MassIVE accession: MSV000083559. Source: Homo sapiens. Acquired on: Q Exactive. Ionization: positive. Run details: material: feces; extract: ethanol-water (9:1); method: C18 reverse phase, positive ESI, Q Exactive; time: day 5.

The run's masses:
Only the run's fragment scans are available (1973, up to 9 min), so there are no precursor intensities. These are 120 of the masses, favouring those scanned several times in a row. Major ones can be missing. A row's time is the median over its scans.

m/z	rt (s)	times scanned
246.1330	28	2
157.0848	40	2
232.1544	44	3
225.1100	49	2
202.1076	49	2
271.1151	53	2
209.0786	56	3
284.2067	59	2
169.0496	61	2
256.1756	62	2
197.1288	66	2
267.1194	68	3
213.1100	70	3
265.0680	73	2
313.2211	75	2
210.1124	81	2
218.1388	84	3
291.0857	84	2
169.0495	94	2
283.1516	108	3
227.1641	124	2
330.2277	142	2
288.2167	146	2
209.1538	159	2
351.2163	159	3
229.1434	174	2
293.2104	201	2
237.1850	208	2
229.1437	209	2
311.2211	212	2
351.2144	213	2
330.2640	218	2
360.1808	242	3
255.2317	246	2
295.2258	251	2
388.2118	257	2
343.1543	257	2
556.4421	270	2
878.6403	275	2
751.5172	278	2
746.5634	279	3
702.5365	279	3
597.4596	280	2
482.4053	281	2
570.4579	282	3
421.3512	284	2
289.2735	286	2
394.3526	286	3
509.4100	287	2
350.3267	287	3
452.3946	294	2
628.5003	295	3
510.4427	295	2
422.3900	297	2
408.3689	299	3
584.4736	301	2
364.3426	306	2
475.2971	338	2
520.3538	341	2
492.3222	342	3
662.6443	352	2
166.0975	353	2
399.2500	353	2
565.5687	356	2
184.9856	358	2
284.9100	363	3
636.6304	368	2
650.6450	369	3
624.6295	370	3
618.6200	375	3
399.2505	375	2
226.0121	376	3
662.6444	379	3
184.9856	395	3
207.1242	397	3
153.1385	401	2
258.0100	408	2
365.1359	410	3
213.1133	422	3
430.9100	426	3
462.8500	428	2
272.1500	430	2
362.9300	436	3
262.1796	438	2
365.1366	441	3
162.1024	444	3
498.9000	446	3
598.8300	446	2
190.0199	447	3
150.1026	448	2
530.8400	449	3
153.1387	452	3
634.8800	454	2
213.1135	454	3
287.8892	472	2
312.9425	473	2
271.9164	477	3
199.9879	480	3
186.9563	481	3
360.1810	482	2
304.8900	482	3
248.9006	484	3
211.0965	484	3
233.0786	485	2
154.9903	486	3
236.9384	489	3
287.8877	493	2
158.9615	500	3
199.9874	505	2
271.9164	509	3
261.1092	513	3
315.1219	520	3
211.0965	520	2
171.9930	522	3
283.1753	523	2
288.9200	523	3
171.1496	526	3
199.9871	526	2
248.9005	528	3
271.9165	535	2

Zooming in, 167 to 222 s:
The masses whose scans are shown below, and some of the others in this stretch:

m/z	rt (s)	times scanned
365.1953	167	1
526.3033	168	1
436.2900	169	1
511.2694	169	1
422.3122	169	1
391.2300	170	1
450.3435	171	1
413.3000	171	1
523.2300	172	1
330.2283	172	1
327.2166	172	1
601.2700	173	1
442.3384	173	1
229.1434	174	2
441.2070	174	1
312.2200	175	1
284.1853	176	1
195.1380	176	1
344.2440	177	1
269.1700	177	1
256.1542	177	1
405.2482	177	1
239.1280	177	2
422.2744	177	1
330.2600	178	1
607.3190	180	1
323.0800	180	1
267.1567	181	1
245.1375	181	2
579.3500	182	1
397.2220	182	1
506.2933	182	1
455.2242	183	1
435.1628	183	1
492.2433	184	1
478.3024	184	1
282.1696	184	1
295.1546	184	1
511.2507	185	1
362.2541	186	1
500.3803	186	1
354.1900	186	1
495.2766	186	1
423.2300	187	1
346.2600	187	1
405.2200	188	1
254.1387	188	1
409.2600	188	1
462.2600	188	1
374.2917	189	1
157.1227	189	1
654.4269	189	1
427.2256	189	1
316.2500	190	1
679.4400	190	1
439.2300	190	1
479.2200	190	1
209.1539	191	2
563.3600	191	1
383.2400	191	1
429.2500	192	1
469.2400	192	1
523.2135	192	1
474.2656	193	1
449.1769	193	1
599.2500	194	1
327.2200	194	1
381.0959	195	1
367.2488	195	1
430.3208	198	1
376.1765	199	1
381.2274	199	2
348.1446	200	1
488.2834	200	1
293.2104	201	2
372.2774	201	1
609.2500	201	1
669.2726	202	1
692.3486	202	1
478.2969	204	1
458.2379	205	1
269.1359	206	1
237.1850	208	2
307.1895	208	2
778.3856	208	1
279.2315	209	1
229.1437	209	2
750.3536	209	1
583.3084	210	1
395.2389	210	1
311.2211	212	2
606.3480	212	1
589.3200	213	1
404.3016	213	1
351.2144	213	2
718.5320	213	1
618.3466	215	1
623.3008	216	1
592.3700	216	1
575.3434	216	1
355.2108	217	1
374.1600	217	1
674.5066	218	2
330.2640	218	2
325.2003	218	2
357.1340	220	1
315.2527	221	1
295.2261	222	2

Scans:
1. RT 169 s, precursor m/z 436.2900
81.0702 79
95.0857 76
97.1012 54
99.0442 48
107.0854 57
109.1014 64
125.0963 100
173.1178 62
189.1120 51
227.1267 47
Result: Fragments: 125.0963 C8H13O+, 109.1014 C8H13+, 95.0857 C7H11+, 81.0702 C6H9+. Ion C21H42NO8+, likely [M+NH4]+ of C21H38O8; structure open. Confidence 0.89.

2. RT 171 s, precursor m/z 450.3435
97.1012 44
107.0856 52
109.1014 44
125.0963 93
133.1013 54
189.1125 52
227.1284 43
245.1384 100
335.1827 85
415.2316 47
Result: Small ions: 133.1013 C10H13+, 109.1014 C8H13+, 107.0856 C8H11+, 97.1012 C7H13+. Formula: undetermined. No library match.

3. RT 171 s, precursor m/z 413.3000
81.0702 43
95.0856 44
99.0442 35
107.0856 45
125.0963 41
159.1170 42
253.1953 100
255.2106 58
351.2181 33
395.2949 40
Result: Ion formula probably C22H41N2O5+. Another ion of the same compound would help confirm this. Confidence 0.58.

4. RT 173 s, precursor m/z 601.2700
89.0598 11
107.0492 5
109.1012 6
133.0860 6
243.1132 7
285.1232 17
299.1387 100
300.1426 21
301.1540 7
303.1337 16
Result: Fragments: 303.1337 C16H19N2O4+, 299.1387 C17H19N2O3+, 285.1232 C16H17N2O3+. Ion C33H37N4O7+, likely [M+H]+ of C33H36N4O7; structure open. Confidence 0.90. Likely class: Tetrapyrroles and derivatives.

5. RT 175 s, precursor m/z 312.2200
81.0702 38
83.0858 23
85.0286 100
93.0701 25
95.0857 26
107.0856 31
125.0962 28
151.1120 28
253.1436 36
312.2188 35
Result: Small ions: 107.0856 C8H11+, 95.0857 C7H11+, 93.0701 C7H9+, 85.0286 C4H5O2+, 81.0702 C6H9+. Formula: undetermined. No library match.

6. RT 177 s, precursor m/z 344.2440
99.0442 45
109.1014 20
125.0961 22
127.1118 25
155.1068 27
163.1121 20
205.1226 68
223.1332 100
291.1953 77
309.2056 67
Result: Peaks explained: 309.2056 C18H29O4+, 291.1953 C18H27O3+, 155.1068 C9H15O2+, 127.1118 C8H15O+, 125.0961 C8H13O+, 99.0442 C5H7O2+. Ion C18H34NO5+, likely [M+NH4]+ of C18H30O5; structure open. Confidence 0.89.

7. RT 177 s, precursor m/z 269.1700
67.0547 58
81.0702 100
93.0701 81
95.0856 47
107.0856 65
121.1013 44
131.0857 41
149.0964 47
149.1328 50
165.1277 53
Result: Small ions: 149.1328 C11H17+, 107.0856 C8H11+, 93.0701 C7H9+, 81.0702 C6H9+, 67.0547 C5H7+. Formula: undetermined. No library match.

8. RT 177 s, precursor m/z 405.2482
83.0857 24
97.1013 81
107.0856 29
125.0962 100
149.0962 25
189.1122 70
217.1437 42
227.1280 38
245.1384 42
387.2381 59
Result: Neutral losses: H2O to 387.2381. Assigned product ions: 189.1122 C9H17O4+, 125.0962 C8H13O+, 97.1013 C7H13+. Ion formula probably C20H37O8+.

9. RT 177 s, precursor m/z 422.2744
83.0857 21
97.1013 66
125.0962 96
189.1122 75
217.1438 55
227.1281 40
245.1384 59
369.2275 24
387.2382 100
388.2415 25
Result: Neutral losses: H2O + NH3 to 387.2382. Peaks explained: 387.2382 C20H35O7+, 189.1122 C9H17O4+, 125.0962 C8H13O+. Ion formula probably C20H40NO8+.

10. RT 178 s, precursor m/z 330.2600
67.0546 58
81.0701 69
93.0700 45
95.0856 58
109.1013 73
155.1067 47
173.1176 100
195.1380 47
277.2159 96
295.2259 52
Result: Small ions: 109.1013 C8H13+, 95.0856 C7H11+, 93.0700 C7H9+, 81.0701 C6H9+, 67.0546 C5H7+. Formula: undetermined. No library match.

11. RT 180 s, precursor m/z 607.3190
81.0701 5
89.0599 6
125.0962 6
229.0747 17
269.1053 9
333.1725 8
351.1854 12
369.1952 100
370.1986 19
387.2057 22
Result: Small ions: 89.0599 C4H9O2+, 81.0701 C6H9+. Formula: undetermined. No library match.

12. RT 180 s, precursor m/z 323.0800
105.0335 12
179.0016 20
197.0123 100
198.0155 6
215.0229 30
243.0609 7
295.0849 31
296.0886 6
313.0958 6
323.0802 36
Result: Likely metal adduct ion. This scan alone may not settle the call. Confidence 0.63.

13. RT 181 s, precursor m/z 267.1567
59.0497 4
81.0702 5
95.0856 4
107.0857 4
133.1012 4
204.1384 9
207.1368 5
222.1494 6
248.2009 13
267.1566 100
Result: Neutral losses: C2H4O2 to 207.1368. Ion formula probably C13H24NaO4+. The call may need more than this one scan. Confidence 0.70.
Chance of each structure for C13H24O4 [M+Na]+:
Brassylic acid, O=C(O)CCCCCCCCCCCC(=O)O 0.23
CC(C)C(O)C1(C)CCC(C(=O)O)C(C)(C)O1 0.03
other 0.74

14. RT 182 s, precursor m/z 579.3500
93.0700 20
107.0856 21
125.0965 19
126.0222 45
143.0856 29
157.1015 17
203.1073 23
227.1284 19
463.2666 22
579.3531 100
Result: Small ions: 157.1015 C12H13+, 143.0856 C11H11+, 125.0965 C8H13O+, 107.0856 C8H11+, 93.0700 C7H9+. Formula: undetermined. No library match.

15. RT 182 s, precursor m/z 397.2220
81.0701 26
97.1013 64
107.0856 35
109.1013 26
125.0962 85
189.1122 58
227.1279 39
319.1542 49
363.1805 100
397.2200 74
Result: Candidate ion formulas, none certain: C21H33O7+ 0.68. Under C21H33O7+: assigned ions: 363.1805 C20H27O6+, 125.0962 C8H13O+. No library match.

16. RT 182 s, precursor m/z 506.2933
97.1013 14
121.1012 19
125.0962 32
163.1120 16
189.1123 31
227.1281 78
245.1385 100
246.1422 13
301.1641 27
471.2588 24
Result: Neutral losses: H2O + NH3 to 471.2588. Ion formula probably C24H44NO10+. This scan alone may not settle the call. Confidence 0.82.

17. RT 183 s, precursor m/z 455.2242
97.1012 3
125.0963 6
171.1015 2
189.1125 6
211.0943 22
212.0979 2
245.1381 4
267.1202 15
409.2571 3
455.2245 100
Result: Assigned product ions: 267.1202 C12H20NaO5+, 211.0943 C9H16NaO4+. Ion formula probably C21H36NaO9+.

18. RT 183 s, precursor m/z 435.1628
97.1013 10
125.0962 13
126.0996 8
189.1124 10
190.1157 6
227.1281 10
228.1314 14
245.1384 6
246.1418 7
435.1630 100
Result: Ion C20H28NaO9+, likely [M+Na]+ of C20H28O9; structure open. Confidence 0.83. Likely class: Benzene and substituted derivatives. Another ion of the same compound would help confirm this.

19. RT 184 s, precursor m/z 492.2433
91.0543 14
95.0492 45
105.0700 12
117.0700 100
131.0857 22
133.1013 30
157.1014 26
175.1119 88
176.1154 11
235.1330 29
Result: Ion C22H38NO11+, likely [M+NH4]+ of C22H34O11; structure open. Confidence 0.88.

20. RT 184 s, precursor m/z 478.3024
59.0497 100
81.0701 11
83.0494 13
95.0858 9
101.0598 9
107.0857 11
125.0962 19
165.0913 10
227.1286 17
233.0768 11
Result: Ion C23H44NO9+, likely [M+NH4]+ of C23H40O9; structure open. Confidence 0.86.

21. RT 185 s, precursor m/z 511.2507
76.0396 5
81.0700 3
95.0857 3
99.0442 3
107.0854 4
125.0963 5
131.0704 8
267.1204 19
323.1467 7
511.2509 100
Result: Ion formula probably C24H40NaO10+. Another ion of the same compound would help confirm this. Confidence 0.50.

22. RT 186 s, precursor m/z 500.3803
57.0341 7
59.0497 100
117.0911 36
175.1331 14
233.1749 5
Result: Assigned product ions: 175.1331 C9H19O3+, 117.0911 C6H13O2+, 59.0497 C3H7O+, 57.0341 C3H5O+. Likely PPG (8), CC(O)COC(C)COC(C)COC(C)COC(C)COC(C)COC(C)COC(C)CO (C24H50O9, [M+NH4]+). Confidence 0.72.
Chance of each structure for C24H50O9 [M+NH4]+:
PPG (8), CC(O)COC(C)COC(C)COC(C)COC(C)COC(C)COC(C)COC(C)CO 0.72
CC(O)COC(C)COC(C)COC(C)COCC(C)OCC(C)OCC(C)OCC(C)O 0.06
other 0.22

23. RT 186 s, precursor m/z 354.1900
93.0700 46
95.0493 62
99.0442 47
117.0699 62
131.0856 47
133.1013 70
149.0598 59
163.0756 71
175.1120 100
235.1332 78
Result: Ion formula probably C16H29NNaO6+. Another ion of the same compound would help confirm this. Confidence 0.73.

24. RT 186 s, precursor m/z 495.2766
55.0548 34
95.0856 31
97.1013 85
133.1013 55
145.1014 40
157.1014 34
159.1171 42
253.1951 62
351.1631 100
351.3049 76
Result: Small ions: 159.1171 C12H15+, 157.1014 C12H13+, 145.1014 C11H13+, 133.1013 C10H13+, 97.1013 C7H13+. Candidate ion formulas, none certain: C27H43O6S+ 0.49. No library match. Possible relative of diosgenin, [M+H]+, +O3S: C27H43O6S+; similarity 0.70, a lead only.

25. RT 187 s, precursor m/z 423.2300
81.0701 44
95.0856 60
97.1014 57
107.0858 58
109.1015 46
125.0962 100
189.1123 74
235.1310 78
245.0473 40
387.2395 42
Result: Small ions: 109.1015 C8H13+, 107.0858 C8H11+, 97.1014 C7H13+, 95.0856 C7H11+, 81.0701 C6H9+. Formula: undetermined. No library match.

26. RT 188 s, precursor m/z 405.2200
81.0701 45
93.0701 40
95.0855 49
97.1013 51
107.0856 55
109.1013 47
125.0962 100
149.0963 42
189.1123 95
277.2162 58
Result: Small ions: 109.1013 C8H13+, 107.0856 C8H11+, 97.1013 C7H13+, 95.0855 C7H11+, 81.0701 C6H9+. Formula: undetermined. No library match.

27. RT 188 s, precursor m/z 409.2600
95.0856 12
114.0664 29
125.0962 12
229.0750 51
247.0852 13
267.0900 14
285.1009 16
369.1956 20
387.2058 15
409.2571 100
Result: Small ions: 95.0856 C7H11+. Formula: undetermined. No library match.

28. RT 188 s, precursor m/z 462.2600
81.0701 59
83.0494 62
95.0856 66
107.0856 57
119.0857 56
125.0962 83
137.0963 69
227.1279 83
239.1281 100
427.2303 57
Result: Ion formula probably C22H37N3NaO6+. The call may need more than this one scan. Confidence 0.66.

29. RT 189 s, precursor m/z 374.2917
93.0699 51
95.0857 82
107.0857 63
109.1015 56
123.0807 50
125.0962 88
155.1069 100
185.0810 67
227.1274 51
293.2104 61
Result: Assigned product ions: 185.0810 C9H13O4+, 155.1069 C9H15O2+, 125.0962 C8H13O+, 95.0857 C7H11+. Ion formula probably C20H40NO5+. Confidence 0.56.

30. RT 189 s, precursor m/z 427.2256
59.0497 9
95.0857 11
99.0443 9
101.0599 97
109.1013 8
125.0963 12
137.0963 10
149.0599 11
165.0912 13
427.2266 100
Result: Small ions: 109.1013 C8H13+, 95.0857 C7H11+, 59.0497 C3H7O+. Candidate ion formulas, none certain: C22H36O6P+ 0.31. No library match.

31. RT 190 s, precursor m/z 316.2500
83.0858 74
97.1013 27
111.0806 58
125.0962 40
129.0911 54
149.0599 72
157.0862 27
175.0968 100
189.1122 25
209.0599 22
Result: Ion formula probably C17H34NO4+. This scan alone may not settle the call. Confidence 0.81.

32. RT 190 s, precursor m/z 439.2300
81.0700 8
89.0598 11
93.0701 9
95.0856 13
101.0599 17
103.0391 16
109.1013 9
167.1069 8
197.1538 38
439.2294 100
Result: Ion C21H36NaO8+, likely [M+Na]+ of C21H36O8; structure open. This scan alone may not settle the call. Confidence 0.81.

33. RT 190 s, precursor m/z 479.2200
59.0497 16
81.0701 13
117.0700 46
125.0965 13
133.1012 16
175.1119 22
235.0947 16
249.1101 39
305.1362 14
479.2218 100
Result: Small ions: 133.1012 C10H13+, 125.0965 C8H13O+, 117.0700 C9H9+, 81.0701 C6H9+, 59.0497 C3H7O+. Formula: undetermined. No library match.

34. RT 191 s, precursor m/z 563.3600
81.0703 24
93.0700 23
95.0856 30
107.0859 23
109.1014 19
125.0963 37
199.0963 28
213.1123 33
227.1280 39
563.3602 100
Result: Small ions: 109.1014 C8H13+, 107.0859 C8H11+, 95.0856 C7H11+, 93.0700 C7H9+, 81.0703 C6H9+. Candidate ion formulas, none certain: C32H51O8+ 0.34. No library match.

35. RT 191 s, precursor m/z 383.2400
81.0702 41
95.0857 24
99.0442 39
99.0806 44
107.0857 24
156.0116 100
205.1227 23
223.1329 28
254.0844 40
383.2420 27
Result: Ion formula probably C21H35O6+. This scan alone may not settle the call. Confidence 0.58.

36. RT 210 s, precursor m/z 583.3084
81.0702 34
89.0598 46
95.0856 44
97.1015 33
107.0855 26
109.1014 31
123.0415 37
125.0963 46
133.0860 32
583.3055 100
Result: Ion C28H48NaO11+, likely [M+Na]+ of C28H48O11; structure open. Another ion of the same compound would help confirm this. Confidence 0.90.

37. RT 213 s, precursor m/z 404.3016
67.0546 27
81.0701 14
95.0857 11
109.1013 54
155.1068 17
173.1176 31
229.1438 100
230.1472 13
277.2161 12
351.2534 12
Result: Assigned product ions: 229.1438 C12H21O4+, 173.1176 C9H17O3+, 109.1013 C8H13+, 67.0546 C5H7+. Ion C21H42NO6+, likely [M+NH4]+ of C21H38O6; structure open. Confidence 0.98.

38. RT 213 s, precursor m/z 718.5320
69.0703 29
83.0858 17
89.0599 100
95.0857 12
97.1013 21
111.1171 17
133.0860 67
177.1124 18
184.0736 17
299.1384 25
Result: Assigned ions: 133.0860 C6H13O3+, 89.0599 C4H9O2+. Ion formula C35H76NO13+; adduct and structure open. Confidence 0.90.

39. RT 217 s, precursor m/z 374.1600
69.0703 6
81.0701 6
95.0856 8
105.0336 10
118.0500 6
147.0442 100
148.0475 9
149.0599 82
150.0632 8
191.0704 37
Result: Assigned product ions: 191.0704 C11H11O3+, 149.0599 C9H9O2+, 147.0442 C9H7O2+, 105.0336 C7H5O+, 95.0856 C7H11+, 69.0703 C5H9+. Ion C20H24NO6+, likely [M+NH4]+ of C20H20O6; structure open. Confidence 0.98.

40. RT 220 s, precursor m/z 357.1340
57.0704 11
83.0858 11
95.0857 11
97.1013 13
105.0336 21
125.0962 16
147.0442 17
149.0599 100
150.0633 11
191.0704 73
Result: Comes out with scan 39, and the two masses fit one molecule, C20H20O6, as [M+NH4]+ there and [M+H]+ here. So this ion is probably C20H21O6+.

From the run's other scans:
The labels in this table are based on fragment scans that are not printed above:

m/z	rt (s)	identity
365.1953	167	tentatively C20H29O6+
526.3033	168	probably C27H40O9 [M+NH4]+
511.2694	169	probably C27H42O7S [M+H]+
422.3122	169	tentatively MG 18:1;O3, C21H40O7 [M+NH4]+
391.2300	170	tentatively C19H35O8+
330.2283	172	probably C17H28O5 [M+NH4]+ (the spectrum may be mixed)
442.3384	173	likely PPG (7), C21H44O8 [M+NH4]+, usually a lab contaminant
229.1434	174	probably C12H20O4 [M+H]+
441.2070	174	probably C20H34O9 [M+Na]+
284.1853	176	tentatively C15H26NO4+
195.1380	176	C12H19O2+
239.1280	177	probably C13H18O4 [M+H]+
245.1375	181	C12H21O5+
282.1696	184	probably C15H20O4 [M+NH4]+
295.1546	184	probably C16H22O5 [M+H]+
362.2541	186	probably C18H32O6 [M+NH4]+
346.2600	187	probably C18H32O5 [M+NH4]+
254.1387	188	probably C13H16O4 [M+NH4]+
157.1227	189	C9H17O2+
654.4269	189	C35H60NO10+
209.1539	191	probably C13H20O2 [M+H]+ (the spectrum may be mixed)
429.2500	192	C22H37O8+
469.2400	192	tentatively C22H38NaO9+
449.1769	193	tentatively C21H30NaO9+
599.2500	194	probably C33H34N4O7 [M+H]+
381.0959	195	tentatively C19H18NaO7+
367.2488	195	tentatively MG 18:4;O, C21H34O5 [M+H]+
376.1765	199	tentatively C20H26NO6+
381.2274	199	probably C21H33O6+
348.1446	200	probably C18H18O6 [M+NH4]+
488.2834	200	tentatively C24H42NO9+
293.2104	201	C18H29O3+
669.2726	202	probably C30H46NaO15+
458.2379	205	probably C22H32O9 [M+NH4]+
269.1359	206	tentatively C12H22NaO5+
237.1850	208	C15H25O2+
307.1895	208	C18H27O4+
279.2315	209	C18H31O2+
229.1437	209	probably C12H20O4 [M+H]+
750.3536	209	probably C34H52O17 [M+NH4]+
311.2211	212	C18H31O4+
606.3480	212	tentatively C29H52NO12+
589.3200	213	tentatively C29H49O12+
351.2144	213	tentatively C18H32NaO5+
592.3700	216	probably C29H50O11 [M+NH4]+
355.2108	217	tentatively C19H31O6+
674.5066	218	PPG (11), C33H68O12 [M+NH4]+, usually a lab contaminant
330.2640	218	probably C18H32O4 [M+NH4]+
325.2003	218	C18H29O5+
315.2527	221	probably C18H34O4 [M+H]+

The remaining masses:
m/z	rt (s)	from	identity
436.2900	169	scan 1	probably C21H38O8 [M+NH4]+
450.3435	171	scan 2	no label
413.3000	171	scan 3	tentatively C22H41N2O5+
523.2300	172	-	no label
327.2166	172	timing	probably [M+H]+ of the molecule that gives 344.2440 (C18H30O5)
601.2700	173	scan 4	probably C33H36N4O7 [M+H]+
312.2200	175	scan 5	no label
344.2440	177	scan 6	probably C18H30O5 [M+NH4]+
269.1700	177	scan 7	no label
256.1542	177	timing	probably [M+NH4]+ of the molecule that gives 239.1280 (C13H18O4)
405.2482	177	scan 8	tentatively C20H37O8+
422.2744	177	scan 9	tentatively C20H40NO8+
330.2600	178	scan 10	no label
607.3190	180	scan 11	no label
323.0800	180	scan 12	probably a metal adduct ion
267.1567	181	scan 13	tentatively C13H24NaO4+
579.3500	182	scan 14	no label
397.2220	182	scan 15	no label
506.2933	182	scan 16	tentatively C24H44NO10+
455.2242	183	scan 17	tentatively C21H36NaO9+
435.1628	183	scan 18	probably C20H28O9 [M+Na]+
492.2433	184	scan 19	probably C22H34O11 [M+NH4]+
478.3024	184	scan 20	probably C23H40O9 [M+NH4]+
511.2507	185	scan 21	tentatively C24H40NaO10+
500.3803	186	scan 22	likely PPG (8), C24H50O9 [M+NH4]+, usually a lab contaminant
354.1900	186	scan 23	tentatively C16H29NNaO6+
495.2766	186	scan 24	no label
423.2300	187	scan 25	no label
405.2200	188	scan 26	no label
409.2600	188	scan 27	no label
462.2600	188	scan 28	tentatively C22H37N3NaO6+
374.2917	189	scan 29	tentatively C20H40NO5+
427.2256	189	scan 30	no label
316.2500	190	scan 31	tentatively C17H34NO4+
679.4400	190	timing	probably [2M+Na]+ of the molecule that gives 346.2600 (C18H32O5)
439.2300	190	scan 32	probably C21H36O8 [M+Na]+
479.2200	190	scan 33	no label
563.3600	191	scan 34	no label
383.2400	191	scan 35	tentatively C21H35O6+
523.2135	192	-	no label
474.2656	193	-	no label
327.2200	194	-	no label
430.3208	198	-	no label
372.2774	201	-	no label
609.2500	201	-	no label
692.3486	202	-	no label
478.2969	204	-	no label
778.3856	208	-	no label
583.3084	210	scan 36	probably C28H48O11 [M+Na]+
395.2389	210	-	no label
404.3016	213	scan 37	probably C21H38O6 [M+NH4]+
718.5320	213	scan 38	C35H76NO13+, in a PEG-type series, so probably a contaminant
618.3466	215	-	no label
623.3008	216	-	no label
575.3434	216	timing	probably [M+H]+ of the molecule that gives 592.3700 (C29H50O11)
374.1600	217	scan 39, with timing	probably [M+NH4]+ of the molecule that gives 357.1340 (C20H20O6)
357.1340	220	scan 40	probably C20H20O6 [M+H]+
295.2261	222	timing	probably [M+H-H2O]+ of the molecule that gives 330.2640 (C18H32O4)

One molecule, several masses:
- At 177 s, 2 masses probably come from one molecule, C18H30O5: 344.2440 [M+NH4]+ and 327.2166 [M+H]+.
- At 177 s, 2 masses probably come from one molecule, C13H18O4: 239.1280 [M+H]+ and 256.1542 [M+NH4]+.
- At 187 s, 2 masses probably come from one molecule, C18H32O5: 346.2600 [M+NH4]+ and 679.4400 [2M+Na]+.
- At 216 s, 2 masses probably come from one molecule, C29H50O11: 592.3700 [M+NH4]+ and 575.3434 [M+H]+.
- At 218 s, 2 masses probably come from one molecule, C18H32O4: 330.2640 [M+NH4]+ and 295.2261 [M+H-H2O]+.
- At 220 s, 2 masses probably come from one molecule, C20H20O6: 357.1340 [M+H]+ and 374.1600 [M+NH4]+.